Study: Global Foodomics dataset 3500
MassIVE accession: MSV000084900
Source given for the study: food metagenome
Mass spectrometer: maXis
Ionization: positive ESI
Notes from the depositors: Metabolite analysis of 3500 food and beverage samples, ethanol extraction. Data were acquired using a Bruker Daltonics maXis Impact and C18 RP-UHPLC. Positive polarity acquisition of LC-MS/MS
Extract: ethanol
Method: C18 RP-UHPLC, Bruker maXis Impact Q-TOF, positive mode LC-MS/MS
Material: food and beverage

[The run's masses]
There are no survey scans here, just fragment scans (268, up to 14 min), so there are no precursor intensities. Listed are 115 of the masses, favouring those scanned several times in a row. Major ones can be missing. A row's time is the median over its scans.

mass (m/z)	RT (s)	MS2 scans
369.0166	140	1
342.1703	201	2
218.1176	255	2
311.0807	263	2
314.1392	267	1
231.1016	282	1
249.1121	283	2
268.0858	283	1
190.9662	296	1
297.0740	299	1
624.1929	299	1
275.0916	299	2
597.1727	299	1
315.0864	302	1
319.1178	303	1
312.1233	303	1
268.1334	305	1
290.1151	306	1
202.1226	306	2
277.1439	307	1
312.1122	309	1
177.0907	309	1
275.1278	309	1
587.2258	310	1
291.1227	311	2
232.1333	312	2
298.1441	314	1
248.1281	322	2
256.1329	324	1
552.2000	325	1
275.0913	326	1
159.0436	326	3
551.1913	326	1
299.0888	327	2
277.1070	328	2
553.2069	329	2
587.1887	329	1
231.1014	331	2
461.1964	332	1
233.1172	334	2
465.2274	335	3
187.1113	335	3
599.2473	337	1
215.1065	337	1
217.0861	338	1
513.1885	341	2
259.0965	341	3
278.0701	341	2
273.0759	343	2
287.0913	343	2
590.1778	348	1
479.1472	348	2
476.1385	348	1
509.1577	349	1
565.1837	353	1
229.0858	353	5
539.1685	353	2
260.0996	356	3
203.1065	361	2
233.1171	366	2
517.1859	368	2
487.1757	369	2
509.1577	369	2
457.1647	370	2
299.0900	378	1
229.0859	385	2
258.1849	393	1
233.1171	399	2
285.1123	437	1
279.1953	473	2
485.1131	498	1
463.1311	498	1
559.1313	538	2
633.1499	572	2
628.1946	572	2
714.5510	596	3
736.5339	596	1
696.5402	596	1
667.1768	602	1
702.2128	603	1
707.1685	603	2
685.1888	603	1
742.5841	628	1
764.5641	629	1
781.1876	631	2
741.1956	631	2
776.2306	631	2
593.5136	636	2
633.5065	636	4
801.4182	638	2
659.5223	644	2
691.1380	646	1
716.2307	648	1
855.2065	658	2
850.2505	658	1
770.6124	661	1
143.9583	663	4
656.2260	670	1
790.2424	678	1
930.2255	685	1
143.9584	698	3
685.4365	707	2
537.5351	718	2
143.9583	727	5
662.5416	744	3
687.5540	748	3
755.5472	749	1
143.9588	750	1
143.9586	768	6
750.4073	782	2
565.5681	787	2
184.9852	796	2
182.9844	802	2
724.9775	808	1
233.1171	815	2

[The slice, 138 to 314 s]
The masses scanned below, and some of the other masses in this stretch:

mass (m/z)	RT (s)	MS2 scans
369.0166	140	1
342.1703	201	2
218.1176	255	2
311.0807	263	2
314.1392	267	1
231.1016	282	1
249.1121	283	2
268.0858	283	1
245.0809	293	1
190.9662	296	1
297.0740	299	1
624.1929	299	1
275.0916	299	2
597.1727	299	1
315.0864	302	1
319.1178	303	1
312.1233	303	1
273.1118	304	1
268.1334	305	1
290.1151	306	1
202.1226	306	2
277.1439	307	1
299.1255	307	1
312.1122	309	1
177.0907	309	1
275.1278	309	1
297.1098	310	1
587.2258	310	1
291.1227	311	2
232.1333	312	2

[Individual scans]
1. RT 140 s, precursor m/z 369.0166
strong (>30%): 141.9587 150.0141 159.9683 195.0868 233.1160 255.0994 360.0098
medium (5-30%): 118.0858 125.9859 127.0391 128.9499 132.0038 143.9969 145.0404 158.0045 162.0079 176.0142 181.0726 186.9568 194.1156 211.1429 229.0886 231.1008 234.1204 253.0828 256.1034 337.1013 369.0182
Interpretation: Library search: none. Formula: undetermined. Small ions: 127.0391 C6H7O3+, 118.0858 C5H12NO2+.

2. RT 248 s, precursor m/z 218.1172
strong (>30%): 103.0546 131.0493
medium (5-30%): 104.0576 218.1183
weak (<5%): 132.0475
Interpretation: Ion formula probably C13H16NO2+. Likely class: Cinnamic acids and derivatives.
Peaks:
- 103.0546 = C8H7+ (loss of C5H9NO2)
- 131.0493 = C9H7O+ (loss of C4H9NO)
- 218.1183 = C13H16NO2+ precursor

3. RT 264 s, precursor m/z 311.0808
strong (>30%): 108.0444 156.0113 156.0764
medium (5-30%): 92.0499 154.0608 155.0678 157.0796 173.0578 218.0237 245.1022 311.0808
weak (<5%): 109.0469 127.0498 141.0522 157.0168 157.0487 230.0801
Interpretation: Likely Sulfadimethoxine, COc1cc(NS(=O)(=O)c2ccc(N)cc2)nc(OC)n1 (C12H14N4O4S, [M+H]+). Likely class: Benzene and substituted derivatives.
Structure candidates for C12H14N4O4S [M+H]+, most likely first:
- Sulfadimethoxine, COc1cc(NS(=O)(=O)c2ccc(N)cc2)nc(OC)n1 79%
- sulphamoprine, COc1cc(OC)nc(NS(=O)(=O)c2ccc(N)cc2)n1 9%
- Sulfadoxine, COc1ncnc(NS(=O)(=O)c2ccc(N)cc2)c1OC 5%
- something else 7%
Peaks:
- 92.0499 = C6H6N+ (piece *c1ccc(N)cc1)
- 108.0444 = C6H6NO+
- 154.0608 = C6H8N3O2+ (piece *Nc1cc(OC)nc(OC)n1)
- 156.0113 = C6H6NO2S+ (piece *S(=O)(=O)c1ccc(N)cc1)
- 156.0764 = C6H10N3O2+ (piece *Nc1cc(OC)nc(OC)n1)
- 245.1022 = C12H13N4O2+ (loss of H2O2S)
- 311.0808 = C12H15N4O4S+ precursor

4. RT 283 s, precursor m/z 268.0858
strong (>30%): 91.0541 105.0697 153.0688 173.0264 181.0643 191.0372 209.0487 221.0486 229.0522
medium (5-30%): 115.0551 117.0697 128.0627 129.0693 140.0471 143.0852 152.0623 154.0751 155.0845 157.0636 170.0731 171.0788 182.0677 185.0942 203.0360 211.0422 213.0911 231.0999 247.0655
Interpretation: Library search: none. Formula: undetermined. Small ions: 129.0693 C10H9+, 117.0697 C9H9+, 105.0697 C8H9+, 91.0541 C7H7+.

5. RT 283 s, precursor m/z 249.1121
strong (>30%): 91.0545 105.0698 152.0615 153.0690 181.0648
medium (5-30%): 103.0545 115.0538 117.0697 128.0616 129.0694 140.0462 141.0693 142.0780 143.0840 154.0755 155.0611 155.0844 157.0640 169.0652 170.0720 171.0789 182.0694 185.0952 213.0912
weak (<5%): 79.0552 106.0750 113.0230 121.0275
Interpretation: Putatively 3-hydroxy-4-methoxy-2-(2-phenylethyl)-2,3-dihydropyran-6-one (C14H16O4, [M+H]+): COC1=CC(=O)OC(CCc2ccccc2)C1O. (Phenylpropanoids and polyketides / Kavalactones).
Peaks:
- 91.0545 = C7H7+ benzyl/tropylium
- 103.0545 = C8H7+ (loss of C6H10O4)
- 105.0698 = C8H9+ (piece *CCc1ccccc1)
- 113.0230 = C5H5O3+ (loss of C9H12O)
- 115.0538 = C9H7+ (loss of C5H10O4)
- 117.0697 = C9H9+ (loss of C5H8O4)
- 128.0616 = C10H8+•
- 129.0694 = C10H9+ (loss of C4H8O4)
- 141.0693 = C11H9+ (loss of C3H8O4)
- 152.0615 = C12H8+•
- 153.0690 = C12H9+
- 155.0844 = C12H11+ (loss of C2H6O4)
- 157.0640 = C11H9O+ (loss of C3H8O3)
- 169.0652 = C12H9O+
- 170.0720 = C12H10O+•
- 181.0648 = C13H9O+
- 185.0952 = C13H13O+ (loss of CH2O2 + H2O)
- 213.0912 = C14H13O2+ (loss of 2 H2O)

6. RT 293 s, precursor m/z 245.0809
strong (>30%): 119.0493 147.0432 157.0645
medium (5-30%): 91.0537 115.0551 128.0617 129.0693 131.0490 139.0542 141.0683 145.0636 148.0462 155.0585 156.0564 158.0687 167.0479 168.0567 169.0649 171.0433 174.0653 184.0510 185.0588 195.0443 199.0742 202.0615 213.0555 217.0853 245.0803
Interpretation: C14H13O4+; most likely C14H12O4 as [M+H]+. No structure assigned.
Structure candidates for C14H12O4 [M+H]+, most likely first:
- 6-[(E)-2-(4-hydroxyphenyl)ethenyl]-4-methoxypyran-2-one, COc1cc(C=Cc2ccc(O)cc2)oc(=O)c1 16%
- 6-[2-(3-hydroxyphenyl)ethenyl]-4-methoxypyran-2-one, COc1cc(C=Cc2cccc(O)c2)oc(=O)c1 3%
- something else 81%
Peaks:
- 91.0537 = C7H7+ (loss of C7H6O4)
- 119.0493 = C8H7O+ (loss of C6H6O3)
- 128.0617 = C10H8+•
- 129.0693 = C10H9+ (loss of C4H4O4)
- 131.0490 = C9H7O+ (loss of C5H6O3)
- 139.0542 = C11H7+ (loss of C3H6O4)
- 145.0636 = C10H9O+ (loss of C4H4O3)
- 147.0432 = C9H7O2+ (loss of C5H6O2)
- 157.0645 = C11H9O+ (loss of C3H4O3)
- 167.0479 = C12H7O+ (loss of C2H6O3)
- 168.0567 = C12H8O+•
- 169.0649 = C12H9O+ (loss of C2H4O3)
- 171.0433 = C11H7O2+ (loss of C3H6O2)
- 184.0510 = C12H8O2+•
- 185.0588 = C12H9O2+ (loss of C2H4O2)
- 195.0443 = C13H7O2+
- 199.0742 = C13H11O2+ (loss of CH2O2)
- 202.0615 = C12H10O3+•
- 217.0853 = C13H13O3+ (loss of CO)
- 245.0803 = C14H13O4+ precursor

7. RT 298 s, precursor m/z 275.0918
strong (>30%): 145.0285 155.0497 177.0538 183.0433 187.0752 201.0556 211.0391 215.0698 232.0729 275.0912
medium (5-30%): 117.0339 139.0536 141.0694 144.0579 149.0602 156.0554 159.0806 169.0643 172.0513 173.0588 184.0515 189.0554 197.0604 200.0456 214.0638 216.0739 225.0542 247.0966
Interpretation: Tentatively 11-Methoxynoryangonin, COc1cc(C=Cc2ccc(O)c(OC)c2)oc(=O)c1 or a related isomer (C15H14O5, [M+H]+). Likely class: Kavalactones.
Structure candidates for C15H14O5 [M+H]+, most likely first:
- 11-Methoxynoryangonin, COc1cc(C=Cc2ccc(O)c(OC)c2)oc(=O)c1 28%
- 11-Hydroxyyangonin, COc1cc(C=Cc2ccc(OC)c(O)c2)oc(=O)c1 9%
- something else 63%
Peaks:
- 117.0339 = C8H5O+ (loss of C7H10O4)
- 139.0536 = C11H7+ (loss of C4H8O5)
- 141.0694 = C11H9+ (loss of C4H6O5)
- 145.0285 = C9H5O2+ (loss of C6H10O3)
- 149.0602 = C9H9O2+ (loss of C6H6O3)
- 155.0497 = C11H7O+ (loss of C4H8O4)
- 159.0806 = C11H11O+ (loss of C4H4O4)
- 169.0643 = C12H9O+ (loss of C3H6O4)
- 172.0513 = C11H8O2+•
- 173.0588 = C11H9O2+ (loss of C4H6O3)
- 177.0538 = C10H9O3+ (loss of C5H6O2)
- 183.0433 = C12H7O2+ (loss of C3H8O3)
- 184.0515 = C12H8O2+•
- 187.0752 = C12H11O2+ (loss of C3H4O3)
- 200.0456 = C12H8O3+•
- 211.0391 = C13H7O3+
- 215.0698 = C13H11O3+ (loss of C2H4O2)
- 225.0542 = C14H9O3+
- 232.0729 = C13H12O4+•
- 247.0966 = C14H15O4+ (loss of CO)
- 275.0912 = C15H15O5+ precursor

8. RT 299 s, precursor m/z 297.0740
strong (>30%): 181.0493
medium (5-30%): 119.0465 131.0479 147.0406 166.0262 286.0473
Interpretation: Comes out with scan 7, and together they fit one molecule, C15H14O5, as [M+H]+ there and [M+Na]+ here. Tentatively 11-Methoxynoryangonin, COc1cc(C=Cc2ccc(O)c(OC)c2)oc(=O)c1 or a related isomer (C15H14O5, [M+Na]+). Another ion of the same compound would help confirm this.
Peaks:
- 119.0465 = C6H8NaO+ (loss of C9H6O4)
- 131.0479 = C9H7O+ (loss of C6H7NaO4)
- 147.0406 = C7H8NaO2+ (loss of C8H6O3)
- 181.0493 = C9H9O4+ (loss of C6H5NaO)

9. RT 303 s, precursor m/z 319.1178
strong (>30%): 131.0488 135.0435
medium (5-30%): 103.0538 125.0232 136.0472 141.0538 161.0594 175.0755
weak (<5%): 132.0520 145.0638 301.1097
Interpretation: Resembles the [M+H]+ spectrum of 7,8-dihydromethysticin (COC1=CC(=O)OC(CCc2ccc3c(c2)OCO3)C1, m/z 277.1071); the precursor differs by +C2H2O. Formula C17H18O6, [M+H]+. The formula is firmer than the structure.
Peaks:
- 103.0538 = C8H7+
- 131.0488 = C9H7O+ (loss of C8H12O5)
- 135.0435 = C8H7O2+ (loss of C9H12O4)
- 145.0638 = C10H9O+ (loss of C7H10O5)
- 161.0594 = C10H9O2+ (loss of C7H10O4)

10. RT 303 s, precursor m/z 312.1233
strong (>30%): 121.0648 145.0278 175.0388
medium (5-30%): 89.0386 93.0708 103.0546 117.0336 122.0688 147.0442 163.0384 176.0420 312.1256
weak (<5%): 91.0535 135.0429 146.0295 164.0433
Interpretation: Ion formula C18H18NO4+; adduct and structure open. Likely class: Cinnamic acids and derivatives.
Peaks:
- 89.0386 = C7H5+
- 91.0535 = C7H7+
- 103.0546 = C8H7+
- 117.0336 = C8H5O+ (loss of C10H13NO3)
- 121.0648 = C8H9O+ (loss of C10H9NO3)
- 145.0278 = C9H5O2+ (loss of C9H13NO2)
- 147.0442 = C9H7O2+ (loss of C9H11NO2)
- 163.0384 = C9H7O3+ (loss of C9H11NO)
- 175.0388 = C10H7O3+ (loss of C8H11NO)
- 312.1256 = C18H18NO4+ precursor

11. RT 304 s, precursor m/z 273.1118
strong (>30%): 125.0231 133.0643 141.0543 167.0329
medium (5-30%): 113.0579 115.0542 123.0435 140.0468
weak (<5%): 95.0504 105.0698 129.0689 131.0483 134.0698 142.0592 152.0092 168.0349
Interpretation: Ion formula C16H17O4+; adduct and structure open. Likely class: Kavalactones.
Peaks:
- 105.0698 = C8H9+ (loss of C8H8O4)
- 115.0542 = C9H7+ (loss of C7H10O4)
- 123.0435 = C7H7O2+ (loss of C9H10O2)
- 125.0231 = C6H5O3+ (loss of C10H12O)
- 133.0643 = C9H9O+ (loss of C7H8O3)
- 141.0543 = C7H9O3+ (loss of C9H8O)
- 167.0329 = C8H7O4+ (loss of C8H10)

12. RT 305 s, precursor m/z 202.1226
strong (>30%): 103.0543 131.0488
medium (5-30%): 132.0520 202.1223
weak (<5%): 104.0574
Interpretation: Ion formula C13H16NO+; adduct and structure open. Likely class: Cinnamic acids and derivatives.
Peaks:
- 103.0543 = C8H7+ (loss of C5H9NO)
- 131.0488 = C9H7O+ (loss of C4H9N)
- 202.1223 = C13H16NO+ precursor

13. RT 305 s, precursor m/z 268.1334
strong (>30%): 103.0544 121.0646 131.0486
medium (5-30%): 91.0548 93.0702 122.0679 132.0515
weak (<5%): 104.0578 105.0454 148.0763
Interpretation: Ion formula C17H18NO2+; adduct and structure open. Likely class: Cinnamic acids and derivatives.
Peaks:
- 91.0548 = C7H7+ (loss of C10H11NO2)
- 93.0702 = C7H9+ (loss of C10H9NO2)
- 103.0544 = C8H7+ (loss of C9H11NO2)
- 121.0646 = C8H9O+ (loss of C9H9NO)
- 131.0486 = C9H7O+ (loss of C8H11NO)

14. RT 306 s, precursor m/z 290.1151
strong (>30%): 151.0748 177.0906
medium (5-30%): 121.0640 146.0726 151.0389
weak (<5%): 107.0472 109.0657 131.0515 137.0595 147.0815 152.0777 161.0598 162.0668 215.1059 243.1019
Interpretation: Tentatively N-trans-cinnamoyltyramine, O=C(C=Cc1ccccc1)NCCc1ccc(O)cc1 (C17H17NO2, [M+Na]+). Likely class: Cinnamic acids and derivatives. Another ion of the same compound would help confirm this.
Peaks:
- 121.0640 = C8H9O+ (loss of C9H8NNaO)
- 146.0726 = C10H10O+•
- 151.0748 = C9H11O2+ (loss of C8H6NNa)
- 177.0906 = C11H13O2+ (loss of C6H4NNa)

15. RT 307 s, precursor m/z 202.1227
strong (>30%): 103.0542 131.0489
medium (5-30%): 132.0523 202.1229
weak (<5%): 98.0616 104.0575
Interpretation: Ion formula C13H16NO+; adduct and structure open. Likely class: Cinnamic acids and derivatives.
Peaks:
- 103.0542 = C8H7+ (loss of C5H9NO)
- 131.0489 = C9H7O+ (loss of C4H9N)
- 202.1229 = C13H16NO+ precursor

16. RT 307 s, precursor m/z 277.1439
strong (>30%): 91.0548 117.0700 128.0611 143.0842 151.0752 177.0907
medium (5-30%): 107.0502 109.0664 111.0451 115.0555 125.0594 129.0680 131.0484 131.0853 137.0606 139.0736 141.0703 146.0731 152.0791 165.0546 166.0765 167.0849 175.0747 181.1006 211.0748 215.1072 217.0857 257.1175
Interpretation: Ion formula probably C16H21O4+.
Peaks:
- 91.0548 = C7H7+ (loss of C9H14O4)
- 117.0700 = C9H9+ (loss of C7H12O4)
- 125.0594 = C7H9O2+ (loss of C9H12O2)
- 128.0611 = C10H8+•
- 131.0484 = C9H7O+ (loss of C7H14O3)
- 131.0853 = C10H11+ (loss of C6H10O4)
- 141.0703 = C11H9+ (loss of C5H12O4)
- 146.0731 = C10H10O+•
- 151.0752 = C9H11O2+ (loss of C7H10O2)
- 165.0546 = C9H9O3+ (loss of C7H12O)
- 166.0765 = C13H10+•
- 167.0849 = C13H11+
- 175.0747 = C11H11O2+ (loss of C5H10O2)
- 177.0907 = C11H13O2+ (loss of C5H8O2)
- 181.1006 = C14H13+
- 211.0748 = C14H11O2+
- 217.0857 = C13H13O3+ (loss of C3H8O)

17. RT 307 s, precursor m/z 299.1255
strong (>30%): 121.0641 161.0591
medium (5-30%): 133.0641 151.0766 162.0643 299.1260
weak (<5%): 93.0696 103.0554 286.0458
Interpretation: Ion formula probably C16H20NaO4+.
Peaks:
- 121.0641 = C8H9O+ (loss of C8H11NaO3)
- 133.0641 = C9H9O+ (loss of C7H11NaO3)
- 161.0591 = C10H9O2+ (loss of C6H11NaO2)
- 299.1260 = C16H20NaO4+ precursor

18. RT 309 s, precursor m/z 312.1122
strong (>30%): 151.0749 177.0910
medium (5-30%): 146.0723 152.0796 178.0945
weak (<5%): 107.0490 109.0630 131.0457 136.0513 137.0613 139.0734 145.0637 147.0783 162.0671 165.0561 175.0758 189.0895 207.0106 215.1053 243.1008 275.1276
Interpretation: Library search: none. Formula: undetermined.

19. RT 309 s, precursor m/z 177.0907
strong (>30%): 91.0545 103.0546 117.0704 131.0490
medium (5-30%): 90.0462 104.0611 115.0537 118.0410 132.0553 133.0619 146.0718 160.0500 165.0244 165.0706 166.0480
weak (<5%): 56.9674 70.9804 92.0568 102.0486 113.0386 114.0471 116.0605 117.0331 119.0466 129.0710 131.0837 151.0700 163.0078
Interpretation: Ion formula C11H13O2+; adduct and structure open. Possibly formed in the source.
Peaks:
- 91.0545 = C7H7+ (loss of C4H6O2)
- 103.0546 = C8H7+ (loss of C3H6O2)
- 115.0537 = C9H7+ (loss of C2H6O2)
- 117.0331 = C8H5O+ (loss of C3H8O)
- 117.0704 = C9H9+ (loss of C2H4O2)
- 131.0490 = C9H7O+ (loss of C2H6O)
- 146.0718 = C10H10O+•

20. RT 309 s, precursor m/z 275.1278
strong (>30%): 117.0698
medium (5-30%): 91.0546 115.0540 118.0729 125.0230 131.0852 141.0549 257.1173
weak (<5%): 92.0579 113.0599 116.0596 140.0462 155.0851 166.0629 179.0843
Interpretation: Ion formula C16H19O4+; adduct and structure open. Likely class: Pyrans.
Peaks:
- 91.0546 = C7H7+ (loss of C9H12O4)
- 113.0599 = C6H9O2+ (loss of C10H10O2)
- 115.0540 = C9H7+ (loss of C7H12O4)
- 117.0698 = C9H9+ (loss of C7H10O4)
- 125.0230 = C6H5O3+ (loss of C10H14O)
- 131.0852 = C10H11+ (loss of C6H8O4)
- 141.0549 = C7H9O3+ (loss of C9H10O)
- 257.1173 = C16H17O3+ (loss of H2O)

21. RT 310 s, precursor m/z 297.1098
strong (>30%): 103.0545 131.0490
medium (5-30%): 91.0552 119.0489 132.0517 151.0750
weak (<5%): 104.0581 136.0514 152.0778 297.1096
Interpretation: C16H18NaO4+; most likely C16H18O4 as [M+Na]+. No structure assigned. Likely class: Pyrans. Another ion of the same compound would help confirm this.
Peaks:
- 103.0545 = C8H7+ (loss of C8H11NaO4)
- 119.0489 = C8H7O+ (loss of C8H11NaO3)
- 131.0490 = C9H7O+ (loss of C7H11NaO3)
- 151.0750 = C9H11O2+ (loss of C7H7NaO2)
- 297.1096 = C16H18NaO4+ precursor

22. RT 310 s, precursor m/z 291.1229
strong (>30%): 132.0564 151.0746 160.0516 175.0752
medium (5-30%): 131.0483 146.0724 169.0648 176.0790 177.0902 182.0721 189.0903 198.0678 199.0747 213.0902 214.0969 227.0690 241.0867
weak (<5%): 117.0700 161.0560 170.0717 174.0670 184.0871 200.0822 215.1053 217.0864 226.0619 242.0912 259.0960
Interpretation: Tentatively 11-Methoxy-5,6-dihydroyangonin, COC1=CC(=O)OC(C=Cc2ccc(OC)c(OC)c2)C1 (C16H18O5, [M+H]+). Likely class: Kavalactones.
Structure candidates for C16H18O5 [M+H]+, most likely first:
- 11-Methoxy-5,6-dihydroyangonin, COC1=CC(=O)OC(C=Cc2ccc(OC)c(OC)c2)C1 51%
- C=C1CC(C=Cc2cc(OC)c(OC)c(OC)c2)OC1=O 6%
- something else 43%
Peaks:
- 117.0700 = C9H9+ (loss of C7H10O5)
- 131.0483 = C9H7O+ (loss of C7H12O4)
- 132.0564 = C9H8O+•
- 151.0746 = C9H11O2+ (loss of C7H8O3)
- 160.0516 = C10H8O2+•
- 169.0648 = C12H9O+ (loss of C4H10O4)
- 175.0752 = C11H11O2+ (loss of C5H8O3)
- 177.0902 = C11H13O2+ (loss of C5H6O3)
- 189.0903 = C12H13O2+ (loss of C4H6O3)
- 199.0747 = C13H11O2+ (loss of C3H8O3)
- 213.0902 = C14H13O2+ (loss of C2H6O3)
- 215.1053 = C14H15O2+ (loss of C2H4O3)
- 227.0690 = C14H11O3+
- 259.0960 = C15H15O4+ (loss of CH4O)

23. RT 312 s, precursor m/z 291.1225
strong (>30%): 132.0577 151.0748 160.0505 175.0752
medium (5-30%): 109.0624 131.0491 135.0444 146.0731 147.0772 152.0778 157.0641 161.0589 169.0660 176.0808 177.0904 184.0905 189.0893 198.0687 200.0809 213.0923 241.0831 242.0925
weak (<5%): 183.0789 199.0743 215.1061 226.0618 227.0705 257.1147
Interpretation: C16H19O5+; most likely C16H18O5 as [M+H]+. No structure assigned. Likely class: Coumarins and derivatives. A better scan would help confirm this.
Structure candidates, most likely first:
- Isosibiricin, COc1cc(OC)c2ccc(=O)oc2c1CC(=O)C(C)C as [M+H]+ 17%
- Sibiricin, COc1cc(OC)c2ccc(=O)oc2c1CC1OC1(C)C as [M+H]+ 3%
- Isomexoticin, COc1cc(OC)c2ccc(=O)oc2c1CC(O)C(C)(C)O as [M+H-H2O]+ 3%
- something else 77%
Peaks:
- 131.0491 = C9H7O+ (loss of C7H12O4)
- 135.0444 = C8H7O2+ (loss of C8H12O3)
- 151.0748 = C9H11O2+ (loss of C7H8O3)
- 157.0641 = C11H9O+ (loss of C5H10O4)
- 161.0589 = C10H9O2+ (loss of C6H10O3)
- 175.0752 = C11H11O2+ (loss of C5H8O3)
- 177.0904 = C11H13O2+ (loss of C5H6O3)
- 199.0743 = C13H11O2+ (loss of C3H8O3)
- 215.1061 = C14H15O2+ (loss of C2H4O3)
- 227.0705 = C14H11O3+

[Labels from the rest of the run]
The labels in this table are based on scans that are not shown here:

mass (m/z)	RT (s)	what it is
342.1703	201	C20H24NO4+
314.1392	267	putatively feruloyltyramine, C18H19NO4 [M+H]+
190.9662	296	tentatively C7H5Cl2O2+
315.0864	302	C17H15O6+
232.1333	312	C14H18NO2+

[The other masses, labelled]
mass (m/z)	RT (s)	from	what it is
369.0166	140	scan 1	unlabelled
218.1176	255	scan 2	tentatively C13H16NO2+
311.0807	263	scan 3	likely Sulfadimethoxine, C12H14N4O4S [M+H]+, often an added standard
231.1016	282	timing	probably [M+H-H2O]+ of the molecule that gives 249.1121 (C14H16O4)
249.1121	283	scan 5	putatively 3-hydroxy-4-methoxy-2-(2-phenylethyl)-2,3-dihydropyran-6-one, C14H16O4 [M+H]+
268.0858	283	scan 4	unlabelled
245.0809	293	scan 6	probably C14H12O4 [M+H]+
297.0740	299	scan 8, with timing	probably [M+Na]+ of the molecule that gives 275.0916 (tentatively 11-Methoxynoryangonin or an isomer)
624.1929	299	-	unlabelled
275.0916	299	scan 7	tentatively 11-Methoxynoryangonin or an isomer, C15H14O5 [M+H]+
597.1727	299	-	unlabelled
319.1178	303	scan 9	probably C17H18O6 [M+H]+
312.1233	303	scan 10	C18H18NO4+
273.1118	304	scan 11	C16H17O4+
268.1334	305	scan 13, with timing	probably [M+H]+ of the molecule that gives 290.1151 (tentatively N-trans-cinnamoyltyramine)
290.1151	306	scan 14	tentatively N-trans-cinnamoyltyramine, C17H17NO2 [M+Na]+
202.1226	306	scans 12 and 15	C13H16NO+
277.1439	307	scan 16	tentatively C16H21O4+
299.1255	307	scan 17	tentatively C16H20NaO4+
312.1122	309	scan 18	unlabelled
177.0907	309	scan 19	C11H13O2+
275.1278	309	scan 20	C16H19O4+
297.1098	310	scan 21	probably C16H18O4 [M+Na]+
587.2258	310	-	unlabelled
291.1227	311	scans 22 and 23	tentatively 11-Methoxy-5,6-dihydroyangonin, C16H18O5 [M+H]+

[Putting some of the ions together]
- At 283 s, 2 masses probably come from one molecule, putatively 3-hydroxy-4-methoxy-2-(2-phenylethyl)-2,3-dihydropyran-6-one (C14H16O4): 249.1121 [M+H]+ and 231.1016 [M+H-H2O]+.
- At 299 s, 2 masses probably come from one molecule, tentatively 11-Methoxynoryangonin or an isomer (C15H14O5): 275.0916 [M+H]+ and 297.0740 [M+Na]+.
- At 306 s, 2 masses probably come from one molecule, tentatively N-trans-cinnamoyltyramine (C17H17NO2): 290.1151 [M+Na]+ and 268.1334 [M+H]+.